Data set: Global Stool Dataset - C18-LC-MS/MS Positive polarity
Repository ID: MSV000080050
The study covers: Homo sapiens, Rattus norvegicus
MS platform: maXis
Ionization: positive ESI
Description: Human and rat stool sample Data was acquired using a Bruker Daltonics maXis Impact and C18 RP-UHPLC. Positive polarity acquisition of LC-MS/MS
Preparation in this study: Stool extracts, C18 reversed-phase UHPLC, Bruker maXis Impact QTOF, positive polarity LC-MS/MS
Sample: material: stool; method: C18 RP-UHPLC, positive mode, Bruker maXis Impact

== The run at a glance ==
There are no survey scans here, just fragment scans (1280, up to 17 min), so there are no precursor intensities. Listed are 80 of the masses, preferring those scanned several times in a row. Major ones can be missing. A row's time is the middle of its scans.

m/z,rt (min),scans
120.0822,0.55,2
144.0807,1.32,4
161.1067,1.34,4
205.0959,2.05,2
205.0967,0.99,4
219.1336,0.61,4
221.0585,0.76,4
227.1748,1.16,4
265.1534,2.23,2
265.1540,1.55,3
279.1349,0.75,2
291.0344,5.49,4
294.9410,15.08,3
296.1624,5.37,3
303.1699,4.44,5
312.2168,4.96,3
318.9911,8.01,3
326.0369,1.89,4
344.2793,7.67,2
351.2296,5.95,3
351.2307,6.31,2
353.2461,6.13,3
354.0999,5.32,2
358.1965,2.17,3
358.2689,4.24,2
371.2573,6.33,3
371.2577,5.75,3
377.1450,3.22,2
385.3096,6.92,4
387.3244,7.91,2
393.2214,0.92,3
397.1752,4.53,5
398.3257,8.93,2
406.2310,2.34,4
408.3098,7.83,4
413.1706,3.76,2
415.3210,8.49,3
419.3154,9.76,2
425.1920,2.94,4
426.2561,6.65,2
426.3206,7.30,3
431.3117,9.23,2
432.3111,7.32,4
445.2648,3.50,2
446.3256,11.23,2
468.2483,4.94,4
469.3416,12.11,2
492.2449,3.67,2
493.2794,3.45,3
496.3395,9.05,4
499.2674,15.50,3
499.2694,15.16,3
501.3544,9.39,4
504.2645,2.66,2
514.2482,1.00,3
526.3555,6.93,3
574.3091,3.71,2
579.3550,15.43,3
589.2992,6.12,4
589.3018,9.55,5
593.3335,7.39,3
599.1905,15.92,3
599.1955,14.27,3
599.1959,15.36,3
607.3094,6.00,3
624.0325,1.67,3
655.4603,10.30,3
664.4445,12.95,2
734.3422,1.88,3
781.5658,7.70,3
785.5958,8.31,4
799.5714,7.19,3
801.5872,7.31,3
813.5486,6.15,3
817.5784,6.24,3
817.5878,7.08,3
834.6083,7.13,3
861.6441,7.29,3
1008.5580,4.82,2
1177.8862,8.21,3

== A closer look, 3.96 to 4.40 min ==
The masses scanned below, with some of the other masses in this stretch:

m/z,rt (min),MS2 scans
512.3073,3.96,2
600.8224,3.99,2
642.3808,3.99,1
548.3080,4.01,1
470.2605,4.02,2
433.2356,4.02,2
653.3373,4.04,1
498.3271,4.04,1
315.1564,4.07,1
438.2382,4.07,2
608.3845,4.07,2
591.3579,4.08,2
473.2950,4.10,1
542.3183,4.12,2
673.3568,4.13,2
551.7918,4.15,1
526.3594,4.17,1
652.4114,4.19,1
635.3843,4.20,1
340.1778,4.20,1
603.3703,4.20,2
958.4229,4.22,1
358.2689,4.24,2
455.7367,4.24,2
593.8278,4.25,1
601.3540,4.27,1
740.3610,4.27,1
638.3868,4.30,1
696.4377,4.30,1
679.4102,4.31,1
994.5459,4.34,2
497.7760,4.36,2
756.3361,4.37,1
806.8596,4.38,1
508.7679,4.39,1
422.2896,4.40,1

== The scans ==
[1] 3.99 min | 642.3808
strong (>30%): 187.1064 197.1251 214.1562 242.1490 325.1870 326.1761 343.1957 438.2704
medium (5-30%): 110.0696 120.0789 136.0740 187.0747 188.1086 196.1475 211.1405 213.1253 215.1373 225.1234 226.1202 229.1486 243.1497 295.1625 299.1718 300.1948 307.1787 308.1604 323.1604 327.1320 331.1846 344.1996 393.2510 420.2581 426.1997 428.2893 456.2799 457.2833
Likely formula C29H51N7O9 ([M+H]+, ion C29H52N7O9+). Estimated probability 0.91.
Annotated peaks:
- 136.0740 C6H8N4+•
- 187.0747 C12H11O2+
- 187.1064 C8H15N2O3+
- 197.1251 C5H17N4O4+
- 211.1405 C6H19N4O4+
- 213.1253 C13H15N3+•
- 225.1234 C11H17N2O3+
- 242.1490 C11H20N3O3+
- 300.1948 C19H26NO2+
- 307.1787 C20H23N2O+
- 327.1320 C18H19N2O4+
- 426.1997 C18H28N5O7+
- 428.2893 C25H38N3O3+
- 456.2799 C21H38N5O6+
- 457.2833 C18H41N4O9+

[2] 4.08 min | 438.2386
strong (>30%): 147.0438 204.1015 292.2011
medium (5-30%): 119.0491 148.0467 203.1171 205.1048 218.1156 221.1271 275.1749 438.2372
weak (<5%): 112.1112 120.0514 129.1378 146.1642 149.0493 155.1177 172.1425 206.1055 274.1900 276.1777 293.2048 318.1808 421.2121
Level 2: Dicoumaroyl Spermidine | C25H31N3O4 | [M+H]+ | O=C(C=Cc1ccc(O)cc1)NCCCCNCCCNC(=O)C=Cc1ccc(O)cc1 Isomers are not excluded. Belongs to Benzenoids / Benzene and substituted derivatives.
Annotated peaks:
- 119.0491 C8H7O+
- 129.1378 C7H17N2+
- 146.1642 C7H20N3+
- 147.0438 C9H7O2+ coumaroyl acylium
- 203.1171 C12H15N2O+
- 204.1015 C12H14NO2+
- 221.1271 C12H17N2O2+
- 274.1900 C16H24N3O+
- 275.1749 C16H23N2O2+
- 292.2011 C16H26N3O2+
- 421.2121 C25H29N2O4+
- 438.2372 C25H32N3O4+ precursor

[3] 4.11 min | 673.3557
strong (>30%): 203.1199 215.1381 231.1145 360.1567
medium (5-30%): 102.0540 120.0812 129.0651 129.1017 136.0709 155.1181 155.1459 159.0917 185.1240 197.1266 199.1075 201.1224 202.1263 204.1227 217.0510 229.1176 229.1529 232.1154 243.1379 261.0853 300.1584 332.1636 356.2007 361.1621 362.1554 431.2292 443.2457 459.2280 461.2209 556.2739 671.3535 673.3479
By mass alone: 155.1181 C8H15N2O+, 129.0651 C5H9N2O2+, 120.0812 C8H10N+, 102.0540 C4H8NO2+.

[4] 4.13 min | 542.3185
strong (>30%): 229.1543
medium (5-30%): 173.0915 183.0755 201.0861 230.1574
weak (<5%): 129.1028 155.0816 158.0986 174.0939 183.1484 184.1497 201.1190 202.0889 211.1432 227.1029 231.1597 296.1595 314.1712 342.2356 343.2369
Likely formula C25H43N5O8 ([M+H]+, ion C25H44N5O8+). Estimated probability 0.98. Class: Polypeptides.
Annotated peaks:
- 155.0816 C7H11N2O2+
- 173.0915 C7H13N2O3+
- 183.0755 C8H11N2O3+
- 201.0861 C8H13N2O4+
- 229.1543 C11H21N2O3+

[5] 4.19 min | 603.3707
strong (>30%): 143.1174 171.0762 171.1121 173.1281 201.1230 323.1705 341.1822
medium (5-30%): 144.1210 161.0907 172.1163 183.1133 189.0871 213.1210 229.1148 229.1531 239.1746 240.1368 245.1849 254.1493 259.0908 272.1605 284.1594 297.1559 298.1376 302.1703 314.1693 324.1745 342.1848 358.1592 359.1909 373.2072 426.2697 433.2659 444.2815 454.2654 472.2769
Likely formula C27H50N6O9 ([M+H]+, ion C27H51N6O9+). Estimated probability 0.97. Class: Carboxylic acids and derivatives.
Annotated peaks:
- 143.1174 C7H15N2O+
- 161.0907 C6H13N2O3+
- 171.0762 C7H11N2O3+
- 171.1121 C8H15N2O2+
- 173.1281 C8H17N2O2+
- 183.1133 C9H15N2O2+
- 201.1230 C9H17N2O3+
- 229.1148 C5H17N4O6+
- 229.1531 C11H21N2O3+
- 239.1746 C13H23N2O2+
- 240.1368 C16H18NO+
- 245.1849 C12H25N2O3+
- 254.1493 C12H20N3O3+
- 259.0908 C10H15N2O6+
- 272.1605 C12H22N3O4+
- 284.1594 C13H22N3O4+
- 297.1559 C13H21N4O4+
- 302.1703 C13H24N3O5+
- 314.1693 C14H24N3O5+
- 341.1822 C15H25N4O5+
- 358.1592 C15H24N3O7+
- 359.1909 C15H27N4O6+
- 373.2072 C16H29N4O6+
- 444.2815 C20H38N5O6+
- 454.2654 C21H36N5O6+

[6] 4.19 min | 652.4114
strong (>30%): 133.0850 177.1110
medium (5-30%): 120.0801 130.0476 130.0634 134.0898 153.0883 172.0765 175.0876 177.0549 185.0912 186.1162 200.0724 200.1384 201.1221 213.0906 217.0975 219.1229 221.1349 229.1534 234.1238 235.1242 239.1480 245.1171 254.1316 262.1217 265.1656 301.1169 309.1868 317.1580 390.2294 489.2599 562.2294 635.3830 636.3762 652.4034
Likely HO-PEG14-OH, OCCOCCOCCOCCOCCOCCOCCOCCOCCOCCOCCOCCOCCOCCO (C28H58O15, [M+NH4]+). Estimated probability 0.84. Class: Organooxygen compounds.
Annotated peaks:
- 133.0850 C6H13O3+
- 177.0549 C10H9O3+
- 177.1110 C8H17O4+
- 213.0906 C14H13O2+
- 219.1229 C10H19O5+
- 234.1238 C14H18O3+•
- 239.1480 C10H23O6+
- 245.1171 C15H17O3+
- 262.1217 C18H16NO+
- 265.1656 C12H25O6+
- 317.1580 C15H25O7+
- 635.3830 C28H59O15+
- 636.3762 C27H58NO15+
- 652.4034 C28H62NO15+ precursor
Candidates for C28H58O15 [M+NH4]+, with the chance of each:
- HO-PEG14-OH, OCCOCCOCCOCCOCCOCCOCCOCCOCCOCCOCCOCCOCCOCCO, p=0.84
- not listed, p=0.16

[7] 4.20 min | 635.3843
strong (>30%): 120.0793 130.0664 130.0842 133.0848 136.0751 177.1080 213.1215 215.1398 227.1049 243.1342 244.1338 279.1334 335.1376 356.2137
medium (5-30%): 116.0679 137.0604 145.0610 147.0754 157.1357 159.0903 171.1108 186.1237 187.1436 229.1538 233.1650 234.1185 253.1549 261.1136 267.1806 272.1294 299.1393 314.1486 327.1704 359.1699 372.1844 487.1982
Comes out with scan 6, and the two masses fit one molecule, C28H58O15, as [M+NH4]+ there and [M+H]+ here. From this scan alone: By mass alone: 147.0754 C5H11N2O3+, 137.0604 C8H9O2+.

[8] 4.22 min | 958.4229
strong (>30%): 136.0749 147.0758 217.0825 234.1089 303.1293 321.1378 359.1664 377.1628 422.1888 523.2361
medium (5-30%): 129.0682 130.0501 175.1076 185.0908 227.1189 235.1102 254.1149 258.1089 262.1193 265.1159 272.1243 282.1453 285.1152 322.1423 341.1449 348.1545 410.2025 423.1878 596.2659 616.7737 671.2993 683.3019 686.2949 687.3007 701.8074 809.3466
By mass alone: 147.0758 C5H11N2O3+, 130.0501 C5H8NO3+.

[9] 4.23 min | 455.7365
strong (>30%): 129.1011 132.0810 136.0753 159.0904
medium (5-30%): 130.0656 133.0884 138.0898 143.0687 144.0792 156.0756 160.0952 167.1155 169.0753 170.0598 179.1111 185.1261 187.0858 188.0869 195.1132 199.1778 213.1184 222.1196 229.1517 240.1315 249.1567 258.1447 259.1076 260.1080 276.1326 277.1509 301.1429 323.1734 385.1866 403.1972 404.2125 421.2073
By mass alone: 156.0756 C6H10N3O2+, 132.0810 C9H10N+, 130.0656 C9H8N+.

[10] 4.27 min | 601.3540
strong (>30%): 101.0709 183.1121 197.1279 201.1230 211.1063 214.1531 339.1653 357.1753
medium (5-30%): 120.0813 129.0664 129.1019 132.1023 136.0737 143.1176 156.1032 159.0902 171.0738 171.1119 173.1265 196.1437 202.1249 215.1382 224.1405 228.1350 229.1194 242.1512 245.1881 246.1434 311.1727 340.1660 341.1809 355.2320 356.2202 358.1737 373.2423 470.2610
Likely formula C27H48N6O9 ([M+H]+, ion C27H49N6O9+). Estimated probability 0.90. Class: Carboxylic acids and derivatives.
Annotated peaks:
- 101.0709 C4H9N2O+
- 120.0813 C8H10N+
- 129.0664 C5H9N2O2+
- 129.1019 C6H13N2O+
- 132.1023 C6H14NO2+
- 136.0737 C6H8N4+•
- 143.1176 C7H15N2O+
- 171.0738 C5H9N5O2+•
- 171.1119 C8H15N2O2+
- 183.1121 C9H15N2O2+
- 196.1437 C10H18N3O+
- 197.1279 C10H17N2O2+
- 201.1230 C9H17N2O3+
- 211.1063 C10H15N2O3+
- 215.1382 C10H19N2O3+
- 229.1194 C11H13N6+
- 246.1434 C10H20N3O4+
- 356.2202 C19H32O6+•
- 357.1753 C15H25N4O6+
- 358.1737 C16H26N2O7+•
- 373.2423 C17H33N4O5+

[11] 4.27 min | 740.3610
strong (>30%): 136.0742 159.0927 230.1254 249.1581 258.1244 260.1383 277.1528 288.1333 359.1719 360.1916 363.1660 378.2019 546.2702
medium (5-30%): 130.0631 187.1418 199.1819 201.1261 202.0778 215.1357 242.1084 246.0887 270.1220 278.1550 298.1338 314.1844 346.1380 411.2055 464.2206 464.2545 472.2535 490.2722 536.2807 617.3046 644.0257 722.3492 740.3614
Ion formula probably C36H50N7O10+. Estimated probability 0.53.
Annotated peaks:
- 136.0742 C6H8N4+•
- 201.1261 C14H17O+
- 242.1084 C5H16N5O6+
- 249.1581 C14H21N2O2+
- 260.1383 C14H18N3O2+
- 270.1220 C15H16N3O2+
- 288.1333 C15H18N3O3+
- 314.1844 C18H24N3O2+
- 464.2206 C19H34N3O10+
- 722.3492 C36H48N7O9+
- 740.3614 C36H50N7O10+ precursor

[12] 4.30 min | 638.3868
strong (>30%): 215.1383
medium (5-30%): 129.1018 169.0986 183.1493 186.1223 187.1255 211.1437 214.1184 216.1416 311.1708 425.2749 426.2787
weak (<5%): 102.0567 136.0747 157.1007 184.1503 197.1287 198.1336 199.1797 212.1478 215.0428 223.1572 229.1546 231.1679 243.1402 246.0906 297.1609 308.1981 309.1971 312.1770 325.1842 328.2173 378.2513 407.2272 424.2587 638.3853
Likely formula C30H51N7O8 ([M+H]+, ion C30H52N7O8+). Estimated probability 0.90. Class: Polypeptides.
Annotated peaks:
- 129.1018 C6H13N2O+
- 136.0747 C8H10NO+
- 183.1493 C10H19N2O+
- 186.1223 C8H16N3O2+
- 211.1437 C11H19N2O2+
- 214.1184 C9H16N3O3+
- 215.1383 C10H19N2O3+
- 425.2749 C21H37N4O5+
- 638.3853 C30H52N7O8+ precursor

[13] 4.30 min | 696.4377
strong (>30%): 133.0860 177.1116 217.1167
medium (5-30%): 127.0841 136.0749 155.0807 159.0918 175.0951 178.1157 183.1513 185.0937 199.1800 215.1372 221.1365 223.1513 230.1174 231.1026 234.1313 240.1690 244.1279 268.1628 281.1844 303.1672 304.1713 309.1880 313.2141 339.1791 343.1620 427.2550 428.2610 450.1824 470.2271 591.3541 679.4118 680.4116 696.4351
Likely HO-PEG15-OH, OCCOCCOCCOCCOCCOCCOCCOCCOCCOCCOCCOCCOCCOCCOCCO (C30H62O16, [M+NH4]+). Estimated probability 0.90. Class: Organooxygen compounds.
Annotated peaks:
- 133.0860 C6H13O3+
- 175.0951 C8H15O4+
- 177.1116 C8H17O4+
- 221.1365 C10H21O5+
- 230.1174 C14H16NO2+
- 309.1880 C14H29O7+
- 313.2141 C21H29O2+
- 339.1791 C18H27O6+
- 591.3541 C26H55O14+
- 679.4118 C30H63O16+
- 696.4351 C30H66NO16+ precursor
Candidates for C30H62O16 [M+NH4]+, with the chance of each:
- HO-PEG15-OH, OCCOCCOCCOCCOCCOCCOCCOCCOCCOCCOCCOCCOCCOCCOCCO, p=0.90
- not listed, p=0.10

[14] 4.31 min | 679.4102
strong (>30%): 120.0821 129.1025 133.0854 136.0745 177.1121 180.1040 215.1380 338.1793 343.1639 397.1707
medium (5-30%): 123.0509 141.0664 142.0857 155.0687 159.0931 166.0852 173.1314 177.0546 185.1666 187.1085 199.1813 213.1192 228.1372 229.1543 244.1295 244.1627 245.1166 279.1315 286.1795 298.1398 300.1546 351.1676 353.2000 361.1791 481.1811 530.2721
Elutes with scan 13, and the two masses fit one molecule, C30H62O16, as [M+NH4]+ there and [M+H]+ here. Without that clue: By mass alone: 173.1314 C13H17+, 129.1025 C6H13N2O+.

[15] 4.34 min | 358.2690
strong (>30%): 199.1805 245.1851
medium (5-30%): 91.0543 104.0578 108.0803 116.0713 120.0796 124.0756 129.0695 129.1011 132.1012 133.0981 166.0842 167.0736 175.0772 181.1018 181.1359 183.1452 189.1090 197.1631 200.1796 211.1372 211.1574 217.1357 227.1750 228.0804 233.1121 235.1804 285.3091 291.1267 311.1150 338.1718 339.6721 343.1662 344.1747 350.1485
[M+H]+ of C18H35N3O4; a weak lead is Leu-Ile-Ile, CCC(C)C(NC(=O)C(NC(=O)C(N)CC(C)C)C(C)CC)C(=O)O or something close to it. Estimated probability 0.50.
Annotated peaks:
- 91.0543 C7H7+
- 108.0803 C7H10N+
- 116.0713 C5H10NO2+
- 120.0796 C8H10N+
- 124.0756 C7H10NO+
- 129.0695 C10H9+
- 129.1011 C6H13N2O+
- 132.1012 C6H14NO2+
- 181.1018 C14H13+
- 197.1631 C11H21N2O+
- 199.1805 C11H23N2O+
- 227.1750 C12H23N2O2+
- 245.1851 C12H25N2O3+
Candidates for C18H35N3O4 [M+H]+, with the chance of each:
- Leu-Ile-Ile, CCC(C)C(NC(=O)C(NC(=O)C(N)CC(C)C)C(C)CC)C(=O)O, p=0.21
- Leu-leu-leu, CC(C)CC(N)C(=O)NC(CC(C)C)C(=O)NC(CC(C)C)C(=O)O, p=0.18
- Ile-Ile-Ile, CCC(C)C(N)C(=O)NC(C(=O)NC(C(=O)O)C(C)CC)C(C)CC, p=0.11
- Leu-Leu-Ile, CCC(C)C(NC(=O)C(CC(C)C)NC(=O)C(N)CC(C)C)C(=O)O, p=0.09
- Ile-Leu-Leu, CCC(C)C(N)C(=O)NC(CC(C)C)C(=O)NC(CC(C)C)C(=O)O, p=0.03
- not listed, p=0.38

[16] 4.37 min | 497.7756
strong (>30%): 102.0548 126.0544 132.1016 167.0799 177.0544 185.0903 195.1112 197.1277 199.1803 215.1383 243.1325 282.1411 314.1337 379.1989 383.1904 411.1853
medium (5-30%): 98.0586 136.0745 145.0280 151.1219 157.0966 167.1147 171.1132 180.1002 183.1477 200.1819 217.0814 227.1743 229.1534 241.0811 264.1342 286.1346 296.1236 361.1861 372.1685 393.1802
By mass alone: 151.1219 C9H15N2+, 102.0548 C4H8NO2+.

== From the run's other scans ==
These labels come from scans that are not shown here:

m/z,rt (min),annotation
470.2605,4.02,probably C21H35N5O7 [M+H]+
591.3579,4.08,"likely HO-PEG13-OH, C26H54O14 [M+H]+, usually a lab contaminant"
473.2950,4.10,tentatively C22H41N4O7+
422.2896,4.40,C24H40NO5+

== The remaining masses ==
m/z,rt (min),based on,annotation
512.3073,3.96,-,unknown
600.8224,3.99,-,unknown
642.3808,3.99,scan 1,probably C29H51N7O9 [M+H]+
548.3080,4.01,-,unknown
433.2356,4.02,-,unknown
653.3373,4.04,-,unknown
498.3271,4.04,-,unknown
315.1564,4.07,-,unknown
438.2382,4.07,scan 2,"putatively Dicoumaroyl Spermidine, C25H31N3O4 [M+H]+"
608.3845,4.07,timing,"probably [M+NH4]+ of the molecule that gives 591.3579 (likely HO-PEG13-OH), usually a lab contaminant"
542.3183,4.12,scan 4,probably C25H43N5O8 [M+H]+
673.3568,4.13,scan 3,unknown
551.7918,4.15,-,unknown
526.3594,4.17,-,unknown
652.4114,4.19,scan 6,"likely HO-PEG14-OH, C28H58O15 [M+NH4]+, usually a lab contaminant"
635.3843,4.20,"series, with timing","probably [M+H]+ of the molecule that gives 652.4114 (likely HO-PEG14-OH), usually a lab contaminant"
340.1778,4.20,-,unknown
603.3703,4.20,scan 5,probably C27H50N6O9 [M+H]+
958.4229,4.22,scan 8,unknown
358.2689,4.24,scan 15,"tentatively Leu-Ile-Ile or an isomer, C18H35N3O4 [M+H]+"
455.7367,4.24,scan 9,unknown
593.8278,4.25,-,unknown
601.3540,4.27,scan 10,probably C27H48N6O9 [M+H]+
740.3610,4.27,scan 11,tentatively C36H50N7O10+
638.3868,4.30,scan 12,probably C30H51N7O8 [M+H]+
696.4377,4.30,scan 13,"likely HO-PEG15-OH, C30H62O16 [M+NH4]+, usually a lab contaminant"
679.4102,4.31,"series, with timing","probably [M+H]+ of the molecule that gives 696.4377 (likely HO-PEG15-OH), usually a lab contaminant"
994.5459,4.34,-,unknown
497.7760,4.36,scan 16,unknown
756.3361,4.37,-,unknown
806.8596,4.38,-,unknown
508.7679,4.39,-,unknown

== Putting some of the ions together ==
- At 4.08 min, 2 masses probably come from one molecule, likely HO-PEG13-OH (C26H54O14), usually a lab contaminant: 591.3579 [M+H]+ and 608.3845 [M+NH4]+.
- At 4.19 min, 2 masses probably come from one molecule, likely HO-PEG14-OH (C28H58O15), usually a lab contaminant: 652.4114 [M+NH4]+ and 635.3843 [M+H]+.
- At 4.30 min, 2 masses probably come from one molecule, likely HO-PEG15-OH (C30H62O16), usually a lab contaminant: 696.4377 [M+NH4]+ and 679.4102 [M+H]+.